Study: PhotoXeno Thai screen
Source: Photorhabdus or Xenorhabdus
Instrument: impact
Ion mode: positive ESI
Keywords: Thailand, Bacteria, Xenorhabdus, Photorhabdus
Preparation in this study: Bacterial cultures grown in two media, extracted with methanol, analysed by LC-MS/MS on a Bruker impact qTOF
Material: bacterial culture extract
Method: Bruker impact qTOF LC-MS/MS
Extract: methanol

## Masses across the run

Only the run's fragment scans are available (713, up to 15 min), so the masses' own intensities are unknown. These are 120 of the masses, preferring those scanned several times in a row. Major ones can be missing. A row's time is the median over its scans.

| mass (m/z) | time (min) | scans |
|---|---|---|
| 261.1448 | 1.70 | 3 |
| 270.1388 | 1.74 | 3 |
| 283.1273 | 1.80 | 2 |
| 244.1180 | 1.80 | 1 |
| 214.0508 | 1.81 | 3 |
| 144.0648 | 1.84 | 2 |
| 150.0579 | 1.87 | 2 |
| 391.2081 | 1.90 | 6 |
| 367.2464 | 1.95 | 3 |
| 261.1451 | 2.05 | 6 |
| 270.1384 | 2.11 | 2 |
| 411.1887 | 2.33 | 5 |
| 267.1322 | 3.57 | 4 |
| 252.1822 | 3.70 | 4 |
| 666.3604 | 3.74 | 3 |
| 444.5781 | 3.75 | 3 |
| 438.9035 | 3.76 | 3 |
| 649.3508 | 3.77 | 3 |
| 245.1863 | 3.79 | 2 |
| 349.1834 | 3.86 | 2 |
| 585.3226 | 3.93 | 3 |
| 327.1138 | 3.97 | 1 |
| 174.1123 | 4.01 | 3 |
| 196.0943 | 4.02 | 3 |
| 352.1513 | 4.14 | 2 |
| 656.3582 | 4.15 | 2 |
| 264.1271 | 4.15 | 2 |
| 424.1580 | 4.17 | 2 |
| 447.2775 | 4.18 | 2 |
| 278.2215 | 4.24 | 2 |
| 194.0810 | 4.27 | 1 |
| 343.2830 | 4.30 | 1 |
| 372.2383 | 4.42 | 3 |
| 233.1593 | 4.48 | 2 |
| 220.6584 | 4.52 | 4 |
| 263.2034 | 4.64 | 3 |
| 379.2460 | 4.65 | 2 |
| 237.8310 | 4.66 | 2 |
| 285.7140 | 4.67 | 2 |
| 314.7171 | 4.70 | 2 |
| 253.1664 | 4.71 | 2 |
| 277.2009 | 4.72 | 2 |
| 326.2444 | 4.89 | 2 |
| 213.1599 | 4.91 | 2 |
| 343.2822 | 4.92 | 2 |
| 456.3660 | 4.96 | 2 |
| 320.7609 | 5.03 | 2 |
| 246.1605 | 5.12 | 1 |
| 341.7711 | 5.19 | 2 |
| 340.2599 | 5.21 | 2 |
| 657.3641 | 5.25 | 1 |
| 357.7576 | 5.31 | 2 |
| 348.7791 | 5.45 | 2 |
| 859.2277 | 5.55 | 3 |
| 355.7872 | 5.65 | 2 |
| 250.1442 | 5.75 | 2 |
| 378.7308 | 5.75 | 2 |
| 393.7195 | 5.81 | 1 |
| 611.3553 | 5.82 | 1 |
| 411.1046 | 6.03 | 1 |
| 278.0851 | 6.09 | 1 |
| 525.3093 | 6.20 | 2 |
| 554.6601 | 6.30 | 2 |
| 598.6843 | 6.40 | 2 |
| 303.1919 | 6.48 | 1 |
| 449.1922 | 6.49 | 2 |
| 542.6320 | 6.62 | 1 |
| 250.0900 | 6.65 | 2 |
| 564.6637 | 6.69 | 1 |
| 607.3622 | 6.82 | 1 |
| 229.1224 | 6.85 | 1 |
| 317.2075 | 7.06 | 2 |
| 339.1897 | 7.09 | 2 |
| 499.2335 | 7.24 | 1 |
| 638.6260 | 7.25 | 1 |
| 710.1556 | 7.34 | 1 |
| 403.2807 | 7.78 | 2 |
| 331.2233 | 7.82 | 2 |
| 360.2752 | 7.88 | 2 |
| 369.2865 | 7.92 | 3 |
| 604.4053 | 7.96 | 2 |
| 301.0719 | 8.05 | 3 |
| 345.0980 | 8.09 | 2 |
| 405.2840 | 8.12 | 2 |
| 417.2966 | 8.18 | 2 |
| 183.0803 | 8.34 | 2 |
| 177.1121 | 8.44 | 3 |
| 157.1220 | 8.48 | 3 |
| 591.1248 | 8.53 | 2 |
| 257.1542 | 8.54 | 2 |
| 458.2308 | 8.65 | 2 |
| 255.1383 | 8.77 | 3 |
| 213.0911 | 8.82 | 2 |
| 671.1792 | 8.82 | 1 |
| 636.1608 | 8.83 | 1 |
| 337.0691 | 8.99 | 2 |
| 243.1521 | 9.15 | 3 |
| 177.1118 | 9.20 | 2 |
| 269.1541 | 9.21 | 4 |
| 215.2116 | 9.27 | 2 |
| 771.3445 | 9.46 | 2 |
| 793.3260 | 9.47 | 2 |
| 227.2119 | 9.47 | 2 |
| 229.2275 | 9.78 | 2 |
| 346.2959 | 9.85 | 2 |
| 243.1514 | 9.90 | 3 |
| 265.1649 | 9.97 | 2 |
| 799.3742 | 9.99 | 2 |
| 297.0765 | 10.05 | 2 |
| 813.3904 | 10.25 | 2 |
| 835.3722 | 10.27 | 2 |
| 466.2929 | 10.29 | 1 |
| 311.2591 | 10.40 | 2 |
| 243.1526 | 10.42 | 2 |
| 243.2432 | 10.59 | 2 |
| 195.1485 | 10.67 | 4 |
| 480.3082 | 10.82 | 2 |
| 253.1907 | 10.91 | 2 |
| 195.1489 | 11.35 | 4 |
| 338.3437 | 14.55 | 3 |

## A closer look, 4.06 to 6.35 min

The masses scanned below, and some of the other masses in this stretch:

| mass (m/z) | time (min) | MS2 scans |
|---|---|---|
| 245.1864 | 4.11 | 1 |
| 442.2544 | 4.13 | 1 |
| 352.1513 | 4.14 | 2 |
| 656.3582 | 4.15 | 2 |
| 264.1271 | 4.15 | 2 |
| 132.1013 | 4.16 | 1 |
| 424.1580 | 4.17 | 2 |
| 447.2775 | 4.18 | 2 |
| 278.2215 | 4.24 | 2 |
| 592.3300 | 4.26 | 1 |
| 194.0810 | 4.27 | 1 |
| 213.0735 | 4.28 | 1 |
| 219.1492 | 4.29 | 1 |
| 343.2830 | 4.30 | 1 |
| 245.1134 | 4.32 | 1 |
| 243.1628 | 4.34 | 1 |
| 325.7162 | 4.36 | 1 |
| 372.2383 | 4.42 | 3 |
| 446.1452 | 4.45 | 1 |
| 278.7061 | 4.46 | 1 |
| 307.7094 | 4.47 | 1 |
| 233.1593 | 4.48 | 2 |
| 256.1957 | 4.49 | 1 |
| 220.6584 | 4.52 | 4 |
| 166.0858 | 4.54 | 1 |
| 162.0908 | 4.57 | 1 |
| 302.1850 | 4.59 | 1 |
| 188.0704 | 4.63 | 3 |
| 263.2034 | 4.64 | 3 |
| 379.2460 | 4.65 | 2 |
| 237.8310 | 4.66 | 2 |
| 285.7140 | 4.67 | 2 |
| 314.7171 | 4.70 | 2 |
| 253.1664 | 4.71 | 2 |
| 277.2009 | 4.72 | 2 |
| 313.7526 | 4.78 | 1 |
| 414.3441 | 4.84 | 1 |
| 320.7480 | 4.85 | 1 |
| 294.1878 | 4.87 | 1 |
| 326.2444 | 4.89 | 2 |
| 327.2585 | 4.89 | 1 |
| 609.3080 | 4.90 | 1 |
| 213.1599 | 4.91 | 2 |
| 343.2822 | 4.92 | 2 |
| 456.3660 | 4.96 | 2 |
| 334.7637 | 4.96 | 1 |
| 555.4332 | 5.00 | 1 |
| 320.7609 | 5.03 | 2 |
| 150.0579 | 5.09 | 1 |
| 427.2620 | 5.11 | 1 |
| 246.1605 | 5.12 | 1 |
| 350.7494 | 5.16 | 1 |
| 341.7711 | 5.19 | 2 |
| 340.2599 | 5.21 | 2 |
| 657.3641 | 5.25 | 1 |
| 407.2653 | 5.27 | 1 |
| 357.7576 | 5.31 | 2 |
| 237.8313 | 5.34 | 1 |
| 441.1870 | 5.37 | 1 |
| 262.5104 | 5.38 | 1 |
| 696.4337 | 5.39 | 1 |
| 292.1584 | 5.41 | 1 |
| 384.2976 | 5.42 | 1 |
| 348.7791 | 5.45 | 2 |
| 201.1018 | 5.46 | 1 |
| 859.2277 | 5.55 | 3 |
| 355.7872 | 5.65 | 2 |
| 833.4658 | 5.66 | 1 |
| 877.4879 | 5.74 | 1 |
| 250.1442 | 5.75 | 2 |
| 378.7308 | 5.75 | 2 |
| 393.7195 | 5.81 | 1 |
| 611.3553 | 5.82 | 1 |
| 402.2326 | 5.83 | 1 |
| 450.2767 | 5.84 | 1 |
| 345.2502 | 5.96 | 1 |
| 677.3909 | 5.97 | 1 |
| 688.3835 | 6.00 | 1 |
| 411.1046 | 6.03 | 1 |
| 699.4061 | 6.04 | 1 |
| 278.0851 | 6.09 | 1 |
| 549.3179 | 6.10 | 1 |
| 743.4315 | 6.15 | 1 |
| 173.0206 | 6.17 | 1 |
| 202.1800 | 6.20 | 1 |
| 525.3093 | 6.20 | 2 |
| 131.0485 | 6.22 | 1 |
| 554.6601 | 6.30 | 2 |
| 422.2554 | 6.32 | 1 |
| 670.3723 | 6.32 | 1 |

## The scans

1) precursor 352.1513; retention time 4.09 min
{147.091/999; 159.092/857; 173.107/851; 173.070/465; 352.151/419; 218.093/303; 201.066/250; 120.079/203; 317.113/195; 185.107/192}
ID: Losses from the precursor: H2O + NH3 to 317.113. [M+H]+ of C16H21N3O6; best candidate, uncertain: Cc1cc2nc(C(N)=O)c(=O)n(CC(O)C(O)C(O)CO)c2cc1C.
Structure candidates for C16H21N3O6 [M+H]+, most likely first:
  Cc1cc2nc(C(N)=O)c(=O)n(CC(O)C(O)C(O)CO)c2cc1C (60%)
  Cc1ccc2nc(C(N)=O)c(=O)n(CC(O)C(O)C(O)CO)c2c1C (8%)
  something else (32%)

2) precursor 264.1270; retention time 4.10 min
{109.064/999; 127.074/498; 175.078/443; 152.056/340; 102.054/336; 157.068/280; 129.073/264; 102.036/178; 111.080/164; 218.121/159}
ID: Losses from the precursor: CH2O2 to 218.121. Fragments with one fitting formula: 102.054 C4H8NO2+. Candidate ion formulas, none certain: C11H22NO4S+, score 0.50. The first would be C11H21NO4S as [M+H]+.

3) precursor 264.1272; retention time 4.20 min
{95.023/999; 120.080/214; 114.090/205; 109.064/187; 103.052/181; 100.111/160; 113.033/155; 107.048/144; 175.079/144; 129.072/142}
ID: Fragments with one fitting formula: 100.111 C6H14N+.

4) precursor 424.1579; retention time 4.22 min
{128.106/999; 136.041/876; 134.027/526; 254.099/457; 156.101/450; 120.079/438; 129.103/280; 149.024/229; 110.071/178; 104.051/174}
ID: Fragments with one fitting formula: 129.103 C6H13N2O+.

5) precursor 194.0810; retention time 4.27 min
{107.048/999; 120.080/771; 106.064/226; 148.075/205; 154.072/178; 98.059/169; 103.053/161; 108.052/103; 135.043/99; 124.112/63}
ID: Losses from the precursor: CH2O2 to 148.075, C2H2O3 to 120.080. Tentative composition C10H12NO3+.

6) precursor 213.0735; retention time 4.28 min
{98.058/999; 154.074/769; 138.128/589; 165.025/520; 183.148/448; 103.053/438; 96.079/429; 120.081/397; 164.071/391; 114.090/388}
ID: No confident match or formula.

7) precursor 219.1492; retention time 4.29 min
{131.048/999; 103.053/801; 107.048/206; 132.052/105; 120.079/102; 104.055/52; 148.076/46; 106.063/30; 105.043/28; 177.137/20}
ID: Ion C13H19N2O+, likely [M+H]+ of C13H18N2O; structure open.

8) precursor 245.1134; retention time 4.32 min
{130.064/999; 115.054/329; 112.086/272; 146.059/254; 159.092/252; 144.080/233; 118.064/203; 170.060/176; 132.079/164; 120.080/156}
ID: No annotation.

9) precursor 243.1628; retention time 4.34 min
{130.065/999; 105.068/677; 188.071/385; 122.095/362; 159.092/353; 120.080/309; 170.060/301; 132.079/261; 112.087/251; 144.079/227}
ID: Not annotated.

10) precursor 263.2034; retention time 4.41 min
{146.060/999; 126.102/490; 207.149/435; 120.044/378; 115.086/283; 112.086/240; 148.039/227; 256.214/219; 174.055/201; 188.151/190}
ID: Unassigned.

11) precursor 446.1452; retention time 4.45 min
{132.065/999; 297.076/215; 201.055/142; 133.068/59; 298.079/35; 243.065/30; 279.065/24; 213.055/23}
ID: Candidate ion formulas, none certain: C19H28NO9S+, score 0.21.

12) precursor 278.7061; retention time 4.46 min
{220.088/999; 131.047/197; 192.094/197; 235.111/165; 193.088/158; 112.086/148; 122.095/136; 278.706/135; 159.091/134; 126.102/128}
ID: No confident match or formula.

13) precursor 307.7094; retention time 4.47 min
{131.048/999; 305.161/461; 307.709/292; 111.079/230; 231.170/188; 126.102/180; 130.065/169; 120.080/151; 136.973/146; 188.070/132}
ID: Not annotated.

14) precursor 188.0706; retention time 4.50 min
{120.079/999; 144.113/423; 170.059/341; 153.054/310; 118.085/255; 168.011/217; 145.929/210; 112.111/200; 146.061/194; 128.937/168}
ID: Losses from the precursor: C2H2O to 146.061. Tentative composition C11H10NO2+. Much of the strong signal is not assigned to this ion.

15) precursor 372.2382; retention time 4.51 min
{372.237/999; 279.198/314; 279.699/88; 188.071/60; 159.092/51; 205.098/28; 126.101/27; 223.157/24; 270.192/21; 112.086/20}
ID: Unknown.

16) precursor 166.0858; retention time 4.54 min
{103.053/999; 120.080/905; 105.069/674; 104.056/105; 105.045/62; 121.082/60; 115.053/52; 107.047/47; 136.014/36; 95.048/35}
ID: Ion C9H12NO2+, likely [M+H]+ of C9H11NO2; structure open.
Structure candidates for C9H11NO2 [M+H]+, most likely first:
  Phenylalanine, NC(Cc1ccccc1)C(=O)O (10%)
  something else (90%)

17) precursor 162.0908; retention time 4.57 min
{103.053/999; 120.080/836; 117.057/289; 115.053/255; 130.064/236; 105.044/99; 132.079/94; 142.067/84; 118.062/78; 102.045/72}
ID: Losses from the precursor: CH4O to 130.064, C2H2O to 120.080. Ion C10H12NO+, likely [M+H]+ of C10H11NO; structure open.

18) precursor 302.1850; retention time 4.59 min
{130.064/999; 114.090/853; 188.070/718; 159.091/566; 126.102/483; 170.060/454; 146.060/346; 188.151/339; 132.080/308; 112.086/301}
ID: Candidate ion formulas, none certain: C17H24N3O2+, score 0.32.

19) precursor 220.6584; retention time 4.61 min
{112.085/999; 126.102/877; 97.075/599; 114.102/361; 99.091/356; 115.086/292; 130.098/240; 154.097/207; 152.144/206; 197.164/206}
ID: Unassigned.

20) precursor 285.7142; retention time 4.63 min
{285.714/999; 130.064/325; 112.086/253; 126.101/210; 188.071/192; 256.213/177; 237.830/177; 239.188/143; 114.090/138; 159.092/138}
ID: No annotation.

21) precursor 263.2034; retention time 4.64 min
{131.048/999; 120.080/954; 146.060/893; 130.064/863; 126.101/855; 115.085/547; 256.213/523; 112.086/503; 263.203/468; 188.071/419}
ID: Unassigned.

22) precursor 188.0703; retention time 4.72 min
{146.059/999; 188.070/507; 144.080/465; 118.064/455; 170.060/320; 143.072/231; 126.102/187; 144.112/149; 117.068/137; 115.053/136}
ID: The ion is C11H10NO2+.

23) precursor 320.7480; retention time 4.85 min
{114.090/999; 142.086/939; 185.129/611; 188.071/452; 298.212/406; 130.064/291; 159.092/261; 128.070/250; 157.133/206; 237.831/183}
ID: Unassigned.

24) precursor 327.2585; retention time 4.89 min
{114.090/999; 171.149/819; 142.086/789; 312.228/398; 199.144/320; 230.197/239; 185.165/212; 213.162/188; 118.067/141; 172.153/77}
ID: Candidate ion formulas, none certain: C18H35N2O3+, score 0.12.

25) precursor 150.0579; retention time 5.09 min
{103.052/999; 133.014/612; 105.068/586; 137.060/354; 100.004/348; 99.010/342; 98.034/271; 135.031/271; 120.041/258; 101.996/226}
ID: No confident match or formula.

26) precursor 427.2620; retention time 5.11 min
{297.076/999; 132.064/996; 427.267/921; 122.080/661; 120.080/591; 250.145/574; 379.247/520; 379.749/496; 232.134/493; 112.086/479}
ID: Fragments with one fitting formula: 132.064 C5H10NO3+, 122.080 C4H12NO3+.

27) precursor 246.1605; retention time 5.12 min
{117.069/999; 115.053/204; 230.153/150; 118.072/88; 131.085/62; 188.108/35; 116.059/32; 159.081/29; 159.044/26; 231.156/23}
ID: Candidate ion formulas, none certain: C14H20N3O+, score 0.13.

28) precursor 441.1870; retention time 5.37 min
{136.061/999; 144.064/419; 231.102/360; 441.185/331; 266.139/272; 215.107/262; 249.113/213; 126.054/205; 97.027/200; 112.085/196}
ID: Candidate ion formulas, none certain: C20H30ClN4O5+, score 0.11.

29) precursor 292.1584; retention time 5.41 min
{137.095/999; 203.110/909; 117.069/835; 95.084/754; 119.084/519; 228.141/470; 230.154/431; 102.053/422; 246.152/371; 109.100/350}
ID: Ion C13H26NO4S+, likely [M+H]+ of C13H25NO4S; structure open. Likely class: Carboxylic acids and derivatives.
Structure candidates for C13H25NO4S [M+H]+, most likely first:
  NC(CCSCCCCCCCCC(=O)O)C(=O)O (in silico) (18%)
  something else (82%)

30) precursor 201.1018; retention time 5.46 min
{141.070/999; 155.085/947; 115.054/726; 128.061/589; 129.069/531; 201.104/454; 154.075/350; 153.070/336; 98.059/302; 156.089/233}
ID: Tentative composition C12H13N2O+.

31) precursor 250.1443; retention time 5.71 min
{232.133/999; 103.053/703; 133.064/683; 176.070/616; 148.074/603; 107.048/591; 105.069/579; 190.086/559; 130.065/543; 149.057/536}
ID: The ion is C14H20NO3+.

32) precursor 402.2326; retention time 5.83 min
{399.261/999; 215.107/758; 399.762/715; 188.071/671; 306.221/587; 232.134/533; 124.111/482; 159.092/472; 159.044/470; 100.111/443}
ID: Fragments with one fitting formula: 100.111 C6H14N+.

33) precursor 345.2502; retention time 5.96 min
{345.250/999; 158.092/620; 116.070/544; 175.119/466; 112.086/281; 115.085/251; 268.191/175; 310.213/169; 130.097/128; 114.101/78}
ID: Ion C16H33N4O4+, likely [M+H]+ of C16H32N4O4; structure open. Likely class: Carboxylic acids and derivatives.
Structure candidates for C16H32N4O4 [M+H]+, most likely first:
  CCCCCCCC(O)CC(=O)NC(CCCNC(=N)N)C(=O)O (in silico) (21%)
  something else (79%)

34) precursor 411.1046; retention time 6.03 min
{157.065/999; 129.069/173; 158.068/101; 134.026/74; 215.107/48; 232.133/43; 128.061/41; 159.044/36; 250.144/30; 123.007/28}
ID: No confident match or formula.

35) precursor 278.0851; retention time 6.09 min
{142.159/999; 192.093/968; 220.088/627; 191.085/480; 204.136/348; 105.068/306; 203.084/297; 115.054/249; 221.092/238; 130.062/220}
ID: Unassigned.

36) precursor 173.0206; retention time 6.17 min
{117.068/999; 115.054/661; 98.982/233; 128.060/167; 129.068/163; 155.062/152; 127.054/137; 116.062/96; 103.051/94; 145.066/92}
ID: Tentative composition C3H10O6P+. A better scan would help confirm this. Much of the strong signal is not assigned to this ion.

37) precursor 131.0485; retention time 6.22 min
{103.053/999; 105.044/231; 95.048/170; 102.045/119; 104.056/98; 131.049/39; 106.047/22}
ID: The ion is C9H7O+.

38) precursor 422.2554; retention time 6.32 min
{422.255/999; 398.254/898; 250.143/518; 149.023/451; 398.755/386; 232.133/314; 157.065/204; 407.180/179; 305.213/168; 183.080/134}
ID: Candidate ion formulas, none certain: C20H40NO6S+, score 0.13.

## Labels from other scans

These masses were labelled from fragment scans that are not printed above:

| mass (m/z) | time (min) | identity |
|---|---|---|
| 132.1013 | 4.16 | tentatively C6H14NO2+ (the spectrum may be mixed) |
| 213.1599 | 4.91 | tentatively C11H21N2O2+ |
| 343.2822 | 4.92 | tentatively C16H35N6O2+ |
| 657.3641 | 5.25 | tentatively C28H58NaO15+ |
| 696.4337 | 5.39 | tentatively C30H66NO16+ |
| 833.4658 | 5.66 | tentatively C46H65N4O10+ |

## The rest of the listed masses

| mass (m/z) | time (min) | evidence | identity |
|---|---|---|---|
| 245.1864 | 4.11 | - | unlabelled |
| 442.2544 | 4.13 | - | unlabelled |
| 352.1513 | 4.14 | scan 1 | tentatively Cc1cc2nc(C(N)=O)c(=O)n(CC(O)C(O)C(O)CO)c2cc1C, C16H21N3O6 [M+H]+ |
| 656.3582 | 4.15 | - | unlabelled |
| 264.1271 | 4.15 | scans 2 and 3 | unlabelled |
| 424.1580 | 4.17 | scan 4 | unlabelled |
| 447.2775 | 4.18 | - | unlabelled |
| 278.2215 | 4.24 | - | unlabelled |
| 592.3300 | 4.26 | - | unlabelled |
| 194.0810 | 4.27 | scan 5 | tentatively C10H12NO3+ |
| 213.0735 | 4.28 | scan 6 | unlabelled |
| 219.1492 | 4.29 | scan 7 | probably C13H18N2O [M+H]+ |
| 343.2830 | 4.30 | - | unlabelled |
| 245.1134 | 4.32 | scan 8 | unlabelled |
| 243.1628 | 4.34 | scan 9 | unlabelled |
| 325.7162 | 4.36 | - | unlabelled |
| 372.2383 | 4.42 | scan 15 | unlabelled |
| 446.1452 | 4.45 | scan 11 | unlabelled |
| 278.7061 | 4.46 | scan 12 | unlabelled |
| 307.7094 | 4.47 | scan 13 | unlabelled |
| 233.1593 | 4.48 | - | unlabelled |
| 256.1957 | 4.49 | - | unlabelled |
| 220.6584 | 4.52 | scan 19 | unlabelled |
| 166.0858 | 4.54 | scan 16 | probably C9H11NO2 [M+H]+ |
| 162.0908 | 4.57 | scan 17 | probably C10H11NO [M+H]+ |
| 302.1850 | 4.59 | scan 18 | unlabelled |
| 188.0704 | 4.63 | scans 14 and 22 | tentatively C11H10NO2+ (the spectrum may be mixed) |
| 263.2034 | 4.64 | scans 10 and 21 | unlabelled |
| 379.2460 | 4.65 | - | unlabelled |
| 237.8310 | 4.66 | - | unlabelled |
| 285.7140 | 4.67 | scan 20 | unlabelled |
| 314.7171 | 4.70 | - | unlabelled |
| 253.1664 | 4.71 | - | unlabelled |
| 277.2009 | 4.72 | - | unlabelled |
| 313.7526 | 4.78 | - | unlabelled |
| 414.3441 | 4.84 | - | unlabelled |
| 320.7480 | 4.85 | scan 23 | unlabelled |
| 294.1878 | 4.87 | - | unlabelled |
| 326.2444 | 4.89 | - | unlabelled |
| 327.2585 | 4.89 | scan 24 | unlabelled |
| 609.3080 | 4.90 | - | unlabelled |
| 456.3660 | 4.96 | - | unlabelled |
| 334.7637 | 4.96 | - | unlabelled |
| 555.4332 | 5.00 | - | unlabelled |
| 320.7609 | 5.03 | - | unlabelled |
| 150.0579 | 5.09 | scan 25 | unlabelled |
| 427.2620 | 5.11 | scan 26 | unlabelled |
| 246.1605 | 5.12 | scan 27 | unlabelled |
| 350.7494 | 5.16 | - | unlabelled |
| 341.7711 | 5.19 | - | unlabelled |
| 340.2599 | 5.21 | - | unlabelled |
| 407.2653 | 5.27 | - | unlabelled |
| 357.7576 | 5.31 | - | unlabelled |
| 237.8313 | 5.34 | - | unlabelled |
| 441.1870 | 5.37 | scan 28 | unlabelled |
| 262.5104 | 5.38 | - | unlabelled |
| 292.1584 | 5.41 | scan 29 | probably C13H25NO4S [M+H]+ |
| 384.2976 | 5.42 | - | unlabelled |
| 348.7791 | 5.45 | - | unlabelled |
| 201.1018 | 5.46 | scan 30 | tentatively C12H13N2O+ |
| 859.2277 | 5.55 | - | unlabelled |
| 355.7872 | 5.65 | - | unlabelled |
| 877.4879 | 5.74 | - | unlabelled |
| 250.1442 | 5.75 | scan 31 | C14H20NO3+ |
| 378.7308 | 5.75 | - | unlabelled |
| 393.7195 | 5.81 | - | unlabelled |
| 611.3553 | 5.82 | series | probably a PEG-type polymer or detergent, one of a series with steps of C2H4O |
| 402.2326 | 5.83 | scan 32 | unlabelled |
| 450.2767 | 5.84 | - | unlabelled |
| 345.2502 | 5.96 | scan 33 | probably C16H32N4O4 [M+H]+ |
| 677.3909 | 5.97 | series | probably a PEG-type polymer or detergent, one of a series with steps of C2H4O |
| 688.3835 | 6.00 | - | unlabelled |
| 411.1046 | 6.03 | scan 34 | unlabelled |
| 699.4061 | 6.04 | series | probably a PEG-type polymer or detergent, one of a series with steps of C2H4O |
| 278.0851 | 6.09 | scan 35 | unlabelled |
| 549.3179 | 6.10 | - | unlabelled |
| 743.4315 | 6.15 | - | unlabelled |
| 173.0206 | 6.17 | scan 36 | tentatively C3H10O6P+ (the spectrum may be mixed) |
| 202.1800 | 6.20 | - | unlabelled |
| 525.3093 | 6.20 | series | probably a PEG-type polymer or detergent, one of a series with steps of C2H4O |
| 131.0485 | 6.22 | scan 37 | C9H7O+ |
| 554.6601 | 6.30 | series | probably a PEG-type polymer or detergent, one of a series with steps of C2H4O |
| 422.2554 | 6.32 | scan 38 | unlabelled |
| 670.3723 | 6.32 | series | probably a PEG-type polymer or detergent, one of a series with steps of C2H4O |